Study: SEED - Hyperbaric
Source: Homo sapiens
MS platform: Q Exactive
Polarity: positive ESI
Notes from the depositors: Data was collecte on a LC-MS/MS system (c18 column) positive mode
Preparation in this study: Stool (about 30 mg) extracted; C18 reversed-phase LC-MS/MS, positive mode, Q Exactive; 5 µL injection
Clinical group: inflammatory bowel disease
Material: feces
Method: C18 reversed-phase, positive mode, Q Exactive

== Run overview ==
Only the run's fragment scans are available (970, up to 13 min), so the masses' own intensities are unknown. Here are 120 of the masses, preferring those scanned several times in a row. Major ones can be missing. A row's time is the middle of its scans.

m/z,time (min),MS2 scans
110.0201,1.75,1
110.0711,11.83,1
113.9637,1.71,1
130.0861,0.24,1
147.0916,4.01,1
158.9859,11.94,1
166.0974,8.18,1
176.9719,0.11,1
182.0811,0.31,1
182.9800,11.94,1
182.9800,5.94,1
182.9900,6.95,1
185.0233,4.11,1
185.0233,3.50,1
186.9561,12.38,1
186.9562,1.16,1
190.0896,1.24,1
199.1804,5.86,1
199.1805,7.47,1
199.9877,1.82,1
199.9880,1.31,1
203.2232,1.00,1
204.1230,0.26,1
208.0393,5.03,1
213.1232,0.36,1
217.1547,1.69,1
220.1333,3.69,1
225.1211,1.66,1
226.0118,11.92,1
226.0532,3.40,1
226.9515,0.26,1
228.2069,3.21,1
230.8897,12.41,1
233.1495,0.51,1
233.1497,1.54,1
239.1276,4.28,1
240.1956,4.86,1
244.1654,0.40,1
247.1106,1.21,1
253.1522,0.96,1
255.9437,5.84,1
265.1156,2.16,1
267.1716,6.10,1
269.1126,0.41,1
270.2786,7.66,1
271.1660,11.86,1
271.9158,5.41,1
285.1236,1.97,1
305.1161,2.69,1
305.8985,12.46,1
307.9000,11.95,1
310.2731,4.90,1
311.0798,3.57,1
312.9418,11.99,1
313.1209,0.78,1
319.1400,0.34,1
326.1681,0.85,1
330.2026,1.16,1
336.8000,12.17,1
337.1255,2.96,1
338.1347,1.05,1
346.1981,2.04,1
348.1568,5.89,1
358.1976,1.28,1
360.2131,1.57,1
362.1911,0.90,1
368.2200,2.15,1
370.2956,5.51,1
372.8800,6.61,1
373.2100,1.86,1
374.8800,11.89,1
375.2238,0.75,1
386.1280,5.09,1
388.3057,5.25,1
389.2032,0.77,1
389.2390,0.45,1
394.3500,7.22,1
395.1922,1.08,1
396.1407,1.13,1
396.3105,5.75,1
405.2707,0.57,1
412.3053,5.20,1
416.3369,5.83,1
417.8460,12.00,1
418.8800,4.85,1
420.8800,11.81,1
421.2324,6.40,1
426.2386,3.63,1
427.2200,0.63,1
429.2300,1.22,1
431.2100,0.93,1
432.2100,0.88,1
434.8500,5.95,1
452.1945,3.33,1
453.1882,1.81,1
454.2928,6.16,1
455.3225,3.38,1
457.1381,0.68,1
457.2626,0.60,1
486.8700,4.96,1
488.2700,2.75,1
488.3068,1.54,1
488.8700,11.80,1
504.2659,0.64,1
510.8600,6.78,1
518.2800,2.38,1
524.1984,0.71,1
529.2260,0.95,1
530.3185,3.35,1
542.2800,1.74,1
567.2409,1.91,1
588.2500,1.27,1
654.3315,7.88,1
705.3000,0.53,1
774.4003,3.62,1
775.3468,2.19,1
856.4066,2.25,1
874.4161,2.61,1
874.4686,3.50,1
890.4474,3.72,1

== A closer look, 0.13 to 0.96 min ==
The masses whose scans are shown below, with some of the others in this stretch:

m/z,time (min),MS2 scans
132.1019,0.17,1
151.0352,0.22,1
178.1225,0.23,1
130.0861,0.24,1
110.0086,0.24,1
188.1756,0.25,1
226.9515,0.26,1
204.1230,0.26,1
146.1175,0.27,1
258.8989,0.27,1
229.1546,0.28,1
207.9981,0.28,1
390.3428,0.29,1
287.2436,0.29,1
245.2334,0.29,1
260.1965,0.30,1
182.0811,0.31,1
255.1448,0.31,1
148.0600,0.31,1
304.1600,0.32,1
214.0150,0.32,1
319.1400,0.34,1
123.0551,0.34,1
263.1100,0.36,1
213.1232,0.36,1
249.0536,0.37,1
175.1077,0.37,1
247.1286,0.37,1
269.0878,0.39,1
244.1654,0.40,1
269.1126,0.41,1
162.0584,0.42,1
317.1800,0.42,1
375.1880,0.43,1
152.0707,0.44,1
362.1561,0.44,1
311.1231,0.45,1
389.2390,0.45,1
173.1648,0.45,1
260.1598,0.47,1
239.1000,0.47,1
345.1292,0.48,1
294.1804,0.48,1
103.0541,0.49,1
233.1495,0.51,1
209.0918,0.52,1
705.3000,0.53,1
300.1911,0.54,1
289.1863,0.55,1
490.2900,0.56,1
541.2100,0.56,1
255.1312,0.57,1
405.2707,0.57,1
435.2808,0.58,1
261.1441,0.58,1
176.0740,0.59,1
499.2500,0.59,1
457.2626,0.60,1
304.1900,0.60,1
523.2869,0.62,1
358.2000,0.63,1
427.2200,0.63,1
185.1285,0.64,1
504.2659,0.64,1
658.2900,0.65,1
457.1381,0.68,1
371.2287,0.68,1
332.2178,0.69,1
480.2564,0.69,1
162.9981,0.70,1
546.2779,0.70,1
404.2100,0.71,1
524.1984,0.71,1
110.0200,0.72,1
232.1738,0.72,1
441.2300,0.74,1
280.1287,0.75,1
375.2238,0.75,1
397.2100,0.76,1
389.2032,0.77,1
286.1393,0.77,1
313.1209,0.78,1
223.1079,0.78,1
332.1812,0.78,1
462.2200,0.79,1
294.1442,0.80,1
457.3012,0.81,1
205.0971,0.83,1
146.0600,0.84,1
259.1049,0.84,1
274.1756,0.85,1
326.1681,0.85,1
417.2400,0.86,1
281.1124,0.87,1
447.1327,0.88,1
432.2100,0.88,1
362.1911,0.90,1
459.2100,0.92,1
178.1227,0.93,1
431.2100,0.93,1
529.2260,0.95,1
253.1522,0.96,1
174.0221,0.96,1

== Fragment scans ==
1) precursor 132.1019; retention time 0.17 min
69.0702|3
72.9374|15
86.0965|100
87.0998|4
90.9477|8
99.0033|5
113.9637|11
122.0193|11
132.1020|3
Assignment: Likely formula C6H13NO2 ([M+H]+, ion C6H14NO2+).
Ranked candidates for C6H13NO2 [M+H]+: Leucine, CC(C)CC(N)C(=O)O, p=29%; Isoleucine, CCC(C)C(N)C(=O)O, p=12%; Norleucine, CCCCC(N)C(=O)O, p=5%; none of these, p=54%

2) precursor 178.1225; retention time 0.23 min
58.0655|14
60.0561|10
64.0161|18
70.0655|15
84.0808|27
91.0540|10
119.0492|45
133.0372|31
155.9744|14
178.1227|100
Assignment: Fragment formulas: 119.0492 C8H7O+, 91.0540 C7H7+, 84.0808 C5H10N+, 70.0655 C4H8N+, 58.0655 C3H8N+. Ion formula C11H16NO+; adduct and structure open.
Ranked candidates for C11H16NO [M]+: trimethyl(phenacyl)azanium, C[N+](C)(C)CC(=O)c1ccccc1, p=13%; (2-formylphenyl)methyl-trimethylazanium, C[N+](C)(C)Cc1ccccc1C=O, p=3%; none of these, p=84%

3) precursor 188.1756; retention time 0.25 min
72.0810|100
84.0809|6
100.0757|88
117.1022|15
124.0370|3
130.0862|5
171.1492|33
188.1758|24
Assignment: [M+H]+, C9H21N3O, CC(=O)NCCCNCCCCN, N1-Acetylspermidine [level 2]

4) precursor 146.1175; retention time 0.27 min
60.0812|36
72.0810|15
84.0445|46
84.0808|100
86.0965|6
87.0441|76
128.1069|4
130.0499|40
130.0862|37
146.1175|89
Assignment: Ion formula C7H16NO2+; adduct and structure open.

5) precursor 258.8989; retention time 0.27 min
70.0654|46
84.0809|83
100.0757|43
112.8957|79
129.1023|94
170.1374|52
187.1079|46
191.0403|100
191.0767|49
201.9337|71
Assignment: No confident match or formula.

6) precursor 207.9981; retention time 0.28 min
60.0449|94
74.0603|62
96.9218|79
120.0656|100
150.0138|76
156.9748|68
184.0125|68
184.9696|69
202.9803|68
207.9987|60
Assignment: Not annotated.

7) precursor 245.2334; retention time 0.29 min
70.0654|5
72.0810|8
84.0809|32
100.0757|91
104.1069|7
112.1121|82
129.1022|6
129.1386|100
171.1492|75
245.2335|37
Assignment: Fragments: 129.1386 C7H17N2+, 112.1121 C7H14N+, 100.0757 C5H10NO+. [M+H]+ of N1-acetylspermine (C12H28N4O); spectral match. C(CCNCCCN=C(C)O)CNCCCN

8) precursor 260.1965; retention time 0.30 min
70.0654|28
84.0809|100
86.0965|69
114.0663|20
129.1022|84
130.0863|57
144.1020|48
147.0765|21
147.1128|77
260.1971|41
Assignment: Assigned ions: 129.1022 C6H13N2O+, 84.0809 C5H10N+. Tentative: Lysyl-Isoleucine (C12H25N3O3, [M+H]+), CCC(C)C(NC(=O)C(N)CCCCN)C(=O)O, or a close isomer. Ambiguous: isoleucyl-lysine (CCC(C)C(N)C(=O)NC(CCCCN)C(=O)O) fits too.

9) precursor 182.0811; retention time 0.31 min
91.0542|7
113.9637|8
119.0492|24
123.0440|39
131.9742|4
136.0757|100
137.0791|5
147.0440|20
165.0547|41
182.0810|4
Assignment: Assigned product ions: 165.0547 C9H9O3+, 136.0757 C8H10NO+. Tyrosine, C9H11NO3, [M+H]+, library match (level 2). SMILES NC(Cc1ccc(O)cc1)C(=O)O Stereochemistry is not determined.

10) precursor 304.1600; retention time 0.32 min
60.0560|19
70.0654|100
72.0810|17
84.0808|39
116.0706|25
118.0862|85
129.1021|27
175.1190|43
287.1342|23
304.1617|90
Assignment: Appears at about the same time as scan 8, and the two masses fit one molecule, C12H25N3O3, as [M+H]+ there and [M+2Na-H]+ here. From this scan alone: Likely formula C11H21N5O5 ([M+H]+, ion C11H22N5O5+).

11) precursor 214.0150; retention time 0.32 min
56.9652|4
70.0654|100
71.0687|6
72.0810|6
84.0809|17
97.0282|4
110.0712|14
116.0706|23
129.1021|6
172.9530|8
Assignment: Likely formula C6H9NO4S ([M+Na]+, ion C6H9NNaO4S+). Another ion of the same compound would help confirm this.

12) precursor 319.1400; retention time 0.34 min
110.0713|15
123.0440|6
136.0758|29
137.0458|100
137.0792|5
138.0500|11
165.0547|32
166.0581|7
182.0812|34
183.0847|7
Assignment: Tentative composition C15H19N4O4+.
Ranked candidates for C15H18N4O4 [M+H]+: YH dipeptide, NC(Cc1ccc(O)cc1)C(=O)NC(Cc1cnc[nH]1)C(=O)O, p=29%; none of these, p=71%

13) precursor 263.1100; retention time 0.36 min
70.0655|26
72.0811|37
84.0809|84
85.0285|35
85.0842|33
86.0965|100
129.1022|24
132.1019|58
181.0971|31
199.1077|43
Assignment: Candidate ion formulas, none certain: C7H15N6O5+, score 0.10. Low-mass fragments fit 132.1019 C6H14NO2+, 86.0965 C5H12N+, 85.0285 C4H5O2+, 84.0809 C5H10N+, 72.0811 C4H10N+. Commonly read as 86.0965 (leucine or isoleucine immonium), 84.0809 (lysine or pipecolate immonium), though other structures fit.

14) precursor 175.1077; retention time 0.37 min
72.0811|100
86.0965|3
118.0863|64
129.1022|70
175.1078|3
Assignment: Neutral formula C7H14N2O3 ([M+H]+); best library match Gly-Val, SMILES CC(C)C(NC(=O)CN)C(=O)O. Could also be CC(CC(N)=O)NC(C)C(=O)O.

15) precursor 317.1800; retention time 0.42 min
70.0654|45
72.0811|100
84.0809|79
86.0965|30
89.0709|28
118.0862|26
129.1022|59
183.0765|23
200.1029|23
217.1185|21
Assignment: Low-mass fragments fit 129.1022 C6H13N2O+, 86.0965 C5H12N+, 84.0809 C5H10N+, 72.0811 C4H10N+, 70.0654 C4H8N+. Commonly read as 86.0965 (leucine or isoleucine immonium), 84.0809 (lysine or pipecolate immonium), 70.0654 (proline immonium), though other structures fit.

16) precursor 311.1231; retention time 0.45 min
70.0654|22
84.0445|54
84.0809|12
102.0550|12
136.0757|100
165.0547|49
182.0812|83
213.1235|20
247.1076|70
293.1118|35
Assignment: [M+H]+ of alpha-Glutamyl-Tyrosine (C14H18N2O6); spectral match. NC(CCC(=O)O)C(=O)NC(Cc1ccc(O)cc1)C(=O)O

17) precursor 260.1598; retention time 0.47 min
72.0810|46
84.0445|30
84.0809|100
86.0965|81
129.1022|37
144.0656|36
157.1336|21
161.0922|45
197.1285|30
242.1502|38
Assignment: Likely formula C11H21N3O4 ([M+H]+, ion C11H22N3O4+). Class: Carboxylic acids and derivatives.
Ranked candidates for C11H21N3O4 [M+H]+: Gln-Ile, CCC(C)C(NC(=O)C(N)CCC(N)=O)C(=O)O, p=32%; Gln-Leu, CC(C)CC(NC(=O)C(N)CCC(N)=O)C(=O)O, p=4%; none of these, p=64%

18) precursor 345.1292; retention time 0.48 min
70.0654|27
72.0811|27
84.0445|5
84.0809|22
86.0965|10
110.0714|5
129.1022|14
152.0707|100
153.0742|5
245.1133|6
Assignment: Fragments: 152.0707 C8H10NO2+, 84.0809 C5H10N+, 72.0811 C4H10N+, 70.0654 C4H8N+. Tentatively Acetaminophen glucuronide, CC(=O)Nc1ccc(OC2OC(C(=O)O)C(O)C(O)C2O)cc1 or a related isomer (C14H17NO8, [M+NH4]+).

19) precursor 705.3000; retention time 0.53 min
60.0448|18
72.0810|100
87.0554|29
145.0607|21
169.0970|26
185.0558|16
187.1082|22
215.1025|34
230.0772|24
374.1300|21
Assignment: Low-mass fragments fit 169.0970 C8H13N2O2+, 145.0607 C5H9N2O3+, 87.0554 C3H7N2O+, 72.0810 C4H10N+, 60.0448 C2H6NO+.

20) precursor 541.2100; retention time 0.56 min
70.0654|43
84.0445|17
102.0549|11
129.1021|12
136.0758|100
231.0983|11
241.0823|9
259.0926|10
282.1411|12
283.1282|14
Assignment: Low-mass fragments fit 136.0758 C8H10NO+, 129.1021 C6H13N2O+, 102.0549 C4H8NO2+, 84.0445 C4H6NO+, 70.0654 C4H8N+. Commonly read as 136.0758 (tyrosine immonium), 84.0445 (glutamate or glutamine fragment), 70.0654 (proline immonium), though other structures fit.

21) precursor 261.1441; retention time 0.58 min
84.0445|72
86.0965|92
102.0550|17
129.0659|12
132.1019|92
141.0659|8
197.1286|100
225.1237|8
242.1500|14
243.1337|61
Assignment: Likely formula C11H20N2O5 ([M+H]+, ion C11H21N2O5+).
Ranked candidates for C11H20N2O5 [M+H]+: glutamylisoleucine, CCC(C)C(NC(=O)C(N)CCC(=O)O)C(=O)O, p=43%; Glu-Leu, CC(C)CC(NC(=O)C(N)CCC(=O)O)C(=O)O, p=3%; gamma-Glu-Ile, CCC(C)C(NC(=O)CCC(N)C(=O)O)C(=O)O, p=3%; none of these, p=51%

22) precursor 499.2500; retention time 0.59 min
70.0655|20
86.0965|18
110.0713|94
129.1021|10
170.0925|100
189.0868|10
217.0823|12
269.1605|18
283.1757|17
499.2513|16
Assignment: Low-mass fragments fit 170.0925 C7H12N3O2+, 129.1021 C6H13N2O+, 110.0713 C5H8N3+, 86.0965 C5H12N+, 70.0655 C4H8N+. Commonly read as 110.0713 (histidine immonium), 86.0965 (leucine or isoleucine immonium), 70.0655 (proline immonium), though other structures fit.

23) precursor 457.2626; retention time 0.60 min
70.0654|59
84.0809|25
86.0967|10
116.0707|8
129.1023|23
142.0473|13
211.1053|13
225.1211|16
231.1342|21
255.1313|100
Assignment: Low-mass fragments fit 129.1023 C6H13N2O+, 116.0707 C5H10NO2+, 86.0967 C5H12N+, 84.0809 C5H10N+, 70.0654 C4H8N+. Commonly read as 84.0809 (lysine or pipecolate immonium), 70.0654 (proline immonium), though other structures fit.

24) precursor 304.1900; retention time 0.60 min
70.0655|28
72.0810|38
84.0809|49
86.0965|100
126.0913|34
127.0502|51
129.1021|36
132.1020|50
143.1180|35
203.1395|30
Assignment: Low-mass fragments fit 132.1020 C6H14NO2+, 129.1021 C6H13N2O+, 86.0965 C5H12N+, 84.0809 C5H10N+, 72.0810 C4H10N+. Commonly read as 86.0965 (leucine or isoleucine immonium), 84.0809 (lysine or pipecolate immonium), though other structures fit.

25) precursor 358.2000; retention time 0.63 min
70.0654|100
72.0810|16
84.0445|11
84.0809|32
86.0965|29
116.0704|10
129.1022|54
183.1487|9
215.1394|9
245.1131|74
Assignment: Low-mass fragments fit 129.1022 C6H13N2O+, 86.0965 C5H12N+, 84.0809 C5H10N+, 72.0810 C4H10N+, 70.0654 C4H8N+. Commonly read as 86.0965 (leucine or isoleucine immonium), 84.0809 (lysine or pipecolate immonium), 70.0654 (proline immonium), though other structures fit.

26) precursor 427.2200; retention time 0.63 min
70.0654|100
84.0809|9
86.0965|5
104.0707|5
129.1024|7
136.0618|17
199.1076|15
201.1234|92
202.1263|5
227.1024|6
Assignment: Low-mass fragments fit 136.0618 C5H6N5+, 129.1024 C6H13N2O+, 104.0707 C4H10NO2+, 84.0809 C5H10N+, 70.0654 C4H8N+. Commonly read as 136.0618 (protonated adenine), 70.0654 (proline immonium), though other structures fit.

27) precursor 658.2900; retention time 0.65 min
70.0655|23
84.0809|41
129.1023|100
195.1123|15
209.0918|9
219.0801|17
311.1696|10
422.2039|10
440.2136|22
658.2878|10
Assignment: Candidate ion formulas, none certain: C32H44N5O8S+, score 0.08. Low-mass fragments fit 129.1023 C6H13N2O+, 84.0809 C5H10N+, 70.0655 C4H8N+. Commonly read as 84.0809 (lysine or pipecolate immonium), 70.0655 (proline immonium), though other structures fit.

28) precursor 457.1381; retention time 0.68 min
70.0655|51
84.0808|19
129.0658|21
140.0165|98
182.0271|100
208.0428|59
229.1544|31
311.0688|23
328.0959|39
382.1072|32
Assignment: Tentative composition C18H25N4O8S+. Class: Carboxylic acids and derivatives.
Ranked candidates for C18H24N4O8S [M+H]+: acetaminophen glutathione conjugate, CC(=O)Nc1ccc(O)c(SCC(NC(=O)CCC(N)C(=O)O)C(=O)NCC(=O)O)c1, p=39%; NC(CCC(=O)NC(CSc1c(O)c(O)cc2c1CCN2)C(=O)NCC(=O)O)C(=O)O, p=5%; none of these, p=56%

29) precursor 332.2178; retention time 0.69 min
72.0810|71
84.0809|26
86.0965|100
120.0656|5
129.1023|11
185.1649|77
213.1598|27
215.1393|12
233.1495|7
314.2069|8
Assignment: Likely formula C15H29N3O5 ([M+H]+, ion C15H30N3O5+).
Ranked candidates for C15H29N3O5 [M+H]+: Leu-Val-Thr, CC(C)CC(N)C(=O)NC(C(=O)NC(C(=O)O)C(C)O)C(C)C, p=9%; Ile-Val-Thr, CCC(C)C(N)C(=O)NC(C(=O)NC(C(=O)O)C(C)O)C(C)C, p=3%; none of these, p=88%

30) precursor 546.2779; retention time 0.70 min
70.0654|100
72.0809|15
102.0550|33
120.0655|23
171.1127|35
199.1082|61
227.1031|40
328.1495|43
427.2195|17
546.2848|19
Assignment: Tentative composition C23H40N5O10+. This spectrum alone may not be enough to confirm it.

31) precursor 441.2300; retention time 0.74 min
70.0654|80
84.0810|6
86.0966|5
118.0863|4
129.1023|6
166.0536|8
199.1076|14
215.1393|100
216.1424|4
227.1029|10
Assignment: Low-mass fragments fit 129.1023 C6H13N2O+, 86.0966 C5H12N+, 84.0810 C5H10N+, 70.0654 C4H8N+. Commonly read as 70.0654 (proline immonium), though other structures fit.

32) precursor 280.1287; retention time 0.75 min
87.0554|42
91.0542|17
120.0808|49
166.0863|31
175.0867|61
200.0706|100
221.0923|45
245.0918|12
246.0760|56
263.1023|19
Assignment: C13H17N3O4, seen as [M+H]+. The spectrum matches asparaginyl-phenylalanine, NC(=O)CC(N)C(=O)NC(Cc1ccccc1)C(=O)O (MSI level 2).

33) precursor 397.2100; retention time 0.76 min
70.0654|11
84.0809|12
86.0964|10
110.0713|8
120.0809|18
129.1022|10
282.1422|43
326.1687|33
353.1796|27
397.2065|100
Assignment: Low-mass fragments fit 129.1022 C6H13N2O+, 120.0809 C8H10N+, 86.0964 C5H12N+, 84.0809 C5H10N+, 70.0654 C4H8N+. Commonly read as 120.0809 (phenylalanine immonium), 86.0964 (leucine or isoleucine immonium), 84.0809 (lysine or pipecolate immonium), though other structures fit.

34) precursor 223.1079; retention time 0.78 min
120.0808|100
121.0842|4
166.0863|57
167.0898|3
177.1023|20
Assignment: Losses: CH2O2 (formic acid (or H2O + CO)) to 177.1023. Marker ions: 120.0808 phenylalanine immonium. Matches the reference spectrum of Glycyl-L-phenylalanine. Formula C11H14N2O3, ion [M+H]+, structure NCC(=O)NC(Cc1ccccc1)C(=O)O.

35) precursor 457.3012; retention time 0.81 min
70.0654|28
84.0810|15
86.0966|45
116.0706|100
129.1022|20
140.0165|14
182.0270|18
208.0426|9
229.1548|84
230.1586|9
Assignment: Ion formula C22H41N4O6+; adduct and structure open. Class: Carboxylic acids and derivatives.

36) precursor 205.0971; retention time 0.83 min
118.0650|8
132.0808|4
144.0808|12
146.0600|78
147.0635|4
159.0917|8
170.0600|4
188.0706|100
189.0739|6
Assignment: Losses: H3N (ammonia) to 188.0706, CH2O2 (formic acid (or H2O + CO)) to 159.0917. Marker ions: 159.0917 tryptophan immonium. Level 2: Tryptophan | C11H12N2O2 | [M+H]+ | c1cccc2[nH]cc(CC(N)C(=O)O)c12 Alternative with the same formula: O=C(O)CNCc1c[nH]c2ccccc12.

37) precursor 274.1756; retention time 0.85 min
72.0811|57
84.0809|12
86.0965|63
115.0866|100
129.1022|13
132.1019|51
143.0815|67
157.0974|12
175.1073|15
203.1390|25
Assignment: Peaks explained: 203.1390 C9H19N2O3+, 143.0815 C6H11N2O2+, 132.1019 C6H14NO2+, 115.0866 C5H11N2O+, 86.0965 C5H12N+, 72.0811 C4H10N+. Likely formula C12H23N3O4 ([M+H]+, ion C12H24N3O4+).

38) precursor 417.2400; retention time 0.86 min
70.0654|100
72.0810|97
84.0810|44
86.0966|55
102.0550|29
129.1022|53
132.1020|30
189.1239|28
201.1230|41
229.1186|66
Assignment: Low-mass fragments fit 129.1022 C6H13N2O+, 86.0966 C5H12N+, 84.0810 C5H10N+, 72.0810 C4H10N+, 70.0654 C4H8N+. Commonly read as 86.0966 (leucine or isoleucine immonium), 84.0810 (lysine or pipecolate immonium), 70.0654 (proline immonium), though other structures fit.

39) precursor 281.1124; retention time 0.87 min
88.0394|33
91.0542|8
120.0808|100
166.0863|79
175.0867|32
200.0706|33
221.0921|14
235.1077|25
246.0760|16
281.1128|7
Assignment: [M+H]+ of Asp-Phe (C13H16N2O5); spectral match. NC(CC(=O)O)C(=O)NC(Cc1ccccc1)C(=O)O

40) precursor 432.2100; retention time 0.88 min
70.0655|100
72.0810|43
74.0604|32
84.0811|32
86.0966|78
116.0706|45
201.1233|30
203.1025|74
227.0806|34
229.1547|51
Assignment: Low-mass fragments fit 116.0706 C5H10NO2+, 86.0966 C5H12N+, 74.0604 C3H8NO+, 72.0810 C4H10N+, 70.0655 C4H8N+. Commonly read as 86.0966 (leucine or isoleucine immonium), 70.0655 (proline immonium), though other structures fit.

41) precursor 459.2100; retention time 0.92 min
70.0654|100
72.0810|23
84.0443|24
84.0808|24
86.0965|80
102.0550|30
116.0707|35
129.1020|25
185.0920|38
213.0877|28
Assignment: Low-mass fragments fit 129.1020 C6H13N2O+, 116.0707 C5H10NO2+, 102.0550 C4H8NO2+, 86.0965 C5H12N+, 70.0654 C4H8N+. Commonly read as 86.0965 (leucine or isoleucine immonium), 70.0654 (proline immonium), though other structures fit.

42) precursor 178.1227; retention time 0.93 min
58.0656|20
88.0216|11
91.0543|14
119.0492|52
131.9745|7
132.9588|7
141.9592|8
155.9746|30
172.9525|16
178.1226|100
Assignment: Ion formula C11H16NO+; adduct and structure open.

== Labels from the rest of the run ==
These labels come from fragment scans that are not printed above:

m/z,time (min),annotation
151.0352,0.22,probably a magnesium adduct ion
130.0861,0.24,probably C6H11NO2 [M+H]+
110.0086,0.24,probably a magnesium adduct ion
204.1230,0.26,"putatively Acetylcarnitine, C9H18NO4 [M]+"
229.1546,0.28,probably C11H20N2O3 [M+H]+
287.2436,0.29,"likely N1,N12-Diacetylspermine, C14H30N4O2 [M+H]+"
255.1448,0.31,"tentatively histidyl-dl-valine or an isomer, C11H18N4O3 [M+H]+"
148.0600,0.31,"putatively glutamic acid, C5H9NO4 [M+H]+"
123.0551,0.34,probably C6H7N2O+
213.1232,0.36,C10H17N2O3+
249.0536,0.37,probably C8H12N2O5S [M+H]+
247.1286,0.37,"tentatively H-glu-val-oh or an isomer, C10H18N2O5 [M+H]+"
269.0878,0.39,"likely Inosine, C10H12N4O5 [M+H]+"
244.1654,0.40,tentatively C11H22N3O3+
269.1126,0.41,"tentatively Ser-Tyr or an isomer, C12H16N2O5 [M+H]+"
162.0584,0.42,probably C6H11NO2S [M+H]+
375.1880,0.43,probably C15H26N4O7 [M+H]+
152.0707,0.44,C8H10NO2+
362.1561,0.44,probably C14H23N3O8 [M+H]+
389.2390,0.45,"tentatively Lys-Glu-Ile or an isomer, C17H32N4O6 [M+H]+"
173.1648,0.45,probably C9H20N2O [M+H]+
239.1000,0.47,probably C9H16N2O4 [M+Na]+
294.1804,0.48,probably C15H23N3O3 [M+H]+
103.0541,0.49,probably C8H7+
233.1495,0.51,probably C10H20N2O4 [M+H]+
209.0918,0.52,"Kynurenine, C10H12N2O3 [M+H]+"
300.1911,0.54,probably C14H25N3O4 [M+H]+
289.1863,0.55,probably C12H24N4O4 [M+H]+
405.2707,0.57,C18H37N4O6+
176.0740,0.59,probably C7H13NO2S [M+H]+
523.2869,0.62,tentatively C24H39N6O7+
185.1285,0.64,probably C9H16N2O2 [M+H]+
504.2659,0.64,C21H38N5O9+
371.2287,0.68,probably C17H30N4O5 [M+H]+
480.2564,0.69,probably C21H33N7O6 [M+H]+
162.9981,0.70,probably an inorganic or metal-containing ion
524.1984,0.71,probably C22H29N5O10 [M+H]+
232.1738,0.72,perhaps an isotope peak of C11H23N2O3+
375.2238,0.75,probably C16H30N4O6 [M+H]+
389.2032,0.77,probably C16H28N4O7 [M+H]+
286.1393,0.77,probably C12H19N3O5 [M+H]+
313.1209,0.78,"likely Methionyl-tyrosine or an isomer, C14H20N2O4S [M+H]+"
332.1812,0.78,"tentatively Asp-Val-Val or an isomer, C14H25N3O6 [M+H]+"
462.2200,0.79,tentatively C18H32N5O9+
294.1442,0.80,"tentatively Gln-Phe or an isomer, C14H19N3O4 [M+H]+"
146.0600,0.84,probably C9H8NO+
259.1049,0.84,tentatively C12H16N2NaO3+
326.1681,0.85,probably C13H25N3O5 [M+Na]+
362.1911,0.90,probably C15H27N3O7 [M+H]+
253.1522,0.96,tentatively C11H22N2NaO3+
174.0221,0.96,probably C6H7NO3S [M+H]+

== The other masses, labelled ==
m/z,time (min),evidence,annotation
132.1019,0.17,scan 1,probably C6H13NO2 [M+H]+
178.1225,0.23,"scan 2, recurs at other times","C11H16NO+ (perhaps background, or a peak's tail)"
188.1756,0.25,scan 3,"putatively N1-Acetylspermidine, C9H21N3O [M+H]+"
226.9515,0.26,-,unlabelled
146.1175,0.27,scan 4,C7H16NO2+
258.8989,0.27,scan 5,unlabelled
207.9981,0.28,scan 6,unlabelled
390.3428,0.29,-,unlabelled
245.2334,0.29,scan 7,"putatively N1-acetylspermine, C12H28N4O [M+H]+"
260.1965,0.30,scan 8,"tentatively Lysyl-Isoleucine or an isomer, C12H25N3O3 [M+H]+"
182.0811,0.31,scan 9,"putatively Tyrosine, C9H11NO3 [M+H]+"
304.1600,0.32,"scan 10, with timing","probably C11H21N5O5 [M+H]+, though it may just be [M+2Na-H]+ of the molecule that gives 260.1965 (tentatively Lysyl-Isoleucine or an isomer)"
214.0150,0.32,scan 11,probably C6H9NO4S [M+Na]+
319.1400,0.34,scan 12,tentatively C15H19N4O4+
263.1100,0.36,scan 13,unlabelled
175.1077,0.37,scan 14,"putatively Gly-Val or an isomer, C7H14N2O3 [M+H]+"
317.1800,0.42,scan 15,unlabelled
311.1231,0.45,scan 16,"putatively alpha-Glutamyl-Tyrosine, C14H18N2O6 [M+H]+"
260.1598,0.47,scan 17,probably C11H21N3O4 [M+H]+
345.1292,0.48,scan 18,"tentatively Acetaminophen glucuronide or an isomer, C14H17NO8 [M+NH4]+"
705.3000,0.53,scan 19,unlabelled
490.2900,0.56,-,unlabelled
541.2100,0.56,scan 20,unlabelled
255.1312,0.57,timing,probably [M+Na]+ of the molecule that gives 233.1495 (C10H20N2O4)
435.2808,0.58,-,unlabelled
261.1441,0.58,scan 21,probably C11H20N2O5 [M+H]+
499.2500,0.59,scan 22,unlabelled
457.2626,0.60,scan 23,unlabelled
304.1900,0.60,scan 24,unlabelled
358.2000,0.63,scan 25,unlabelled
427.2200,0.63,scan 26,unlabelled
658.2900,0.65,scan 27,unlabelled
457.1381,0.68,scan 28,tentatively C18H25N4O8S+
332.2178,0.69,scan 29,probably C15H29N3O5 [M+H]+
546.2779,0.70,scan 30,tentatively C23H40N5O10+
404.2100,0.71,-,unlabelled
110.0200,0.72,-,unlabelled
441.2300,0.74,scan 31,unlabelled
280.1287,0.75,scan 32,"putatively asparaginyl-phenylalanine, C13H17N3O4 [M+H]+"
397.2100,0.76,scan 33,unlabelled
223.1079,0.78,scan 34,"putatively Glycyl-L-phenylalanine, C11H14N2O3 [M+H]+"
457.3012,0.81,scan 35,C22H41N4O6+
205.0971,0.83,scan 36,"putatively Tryptophan or an isomer, C11H12N2O2 [M+H]+"
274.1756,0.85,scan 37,probably C12H23N3O4 [M+H]+
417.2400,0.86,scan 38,unlabelled
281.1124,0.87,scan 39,"putatively Asp-Phe, C13H16N2O5 [M+H]+"
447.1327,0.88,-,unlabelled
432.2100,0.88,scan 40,unlabelled
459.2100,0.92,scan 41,unlabelled
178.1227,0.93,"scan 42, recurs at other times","C11H16NO+ (perhaps background, or a peak's tail)"
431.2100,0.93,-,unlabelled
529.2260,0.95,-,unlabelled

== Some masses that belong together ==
- At 0.51 min, 2 masses probably come from one molecule, C10H20N2O4: 233.1495 [M+H]+ and 255.1312 [M+Na]+.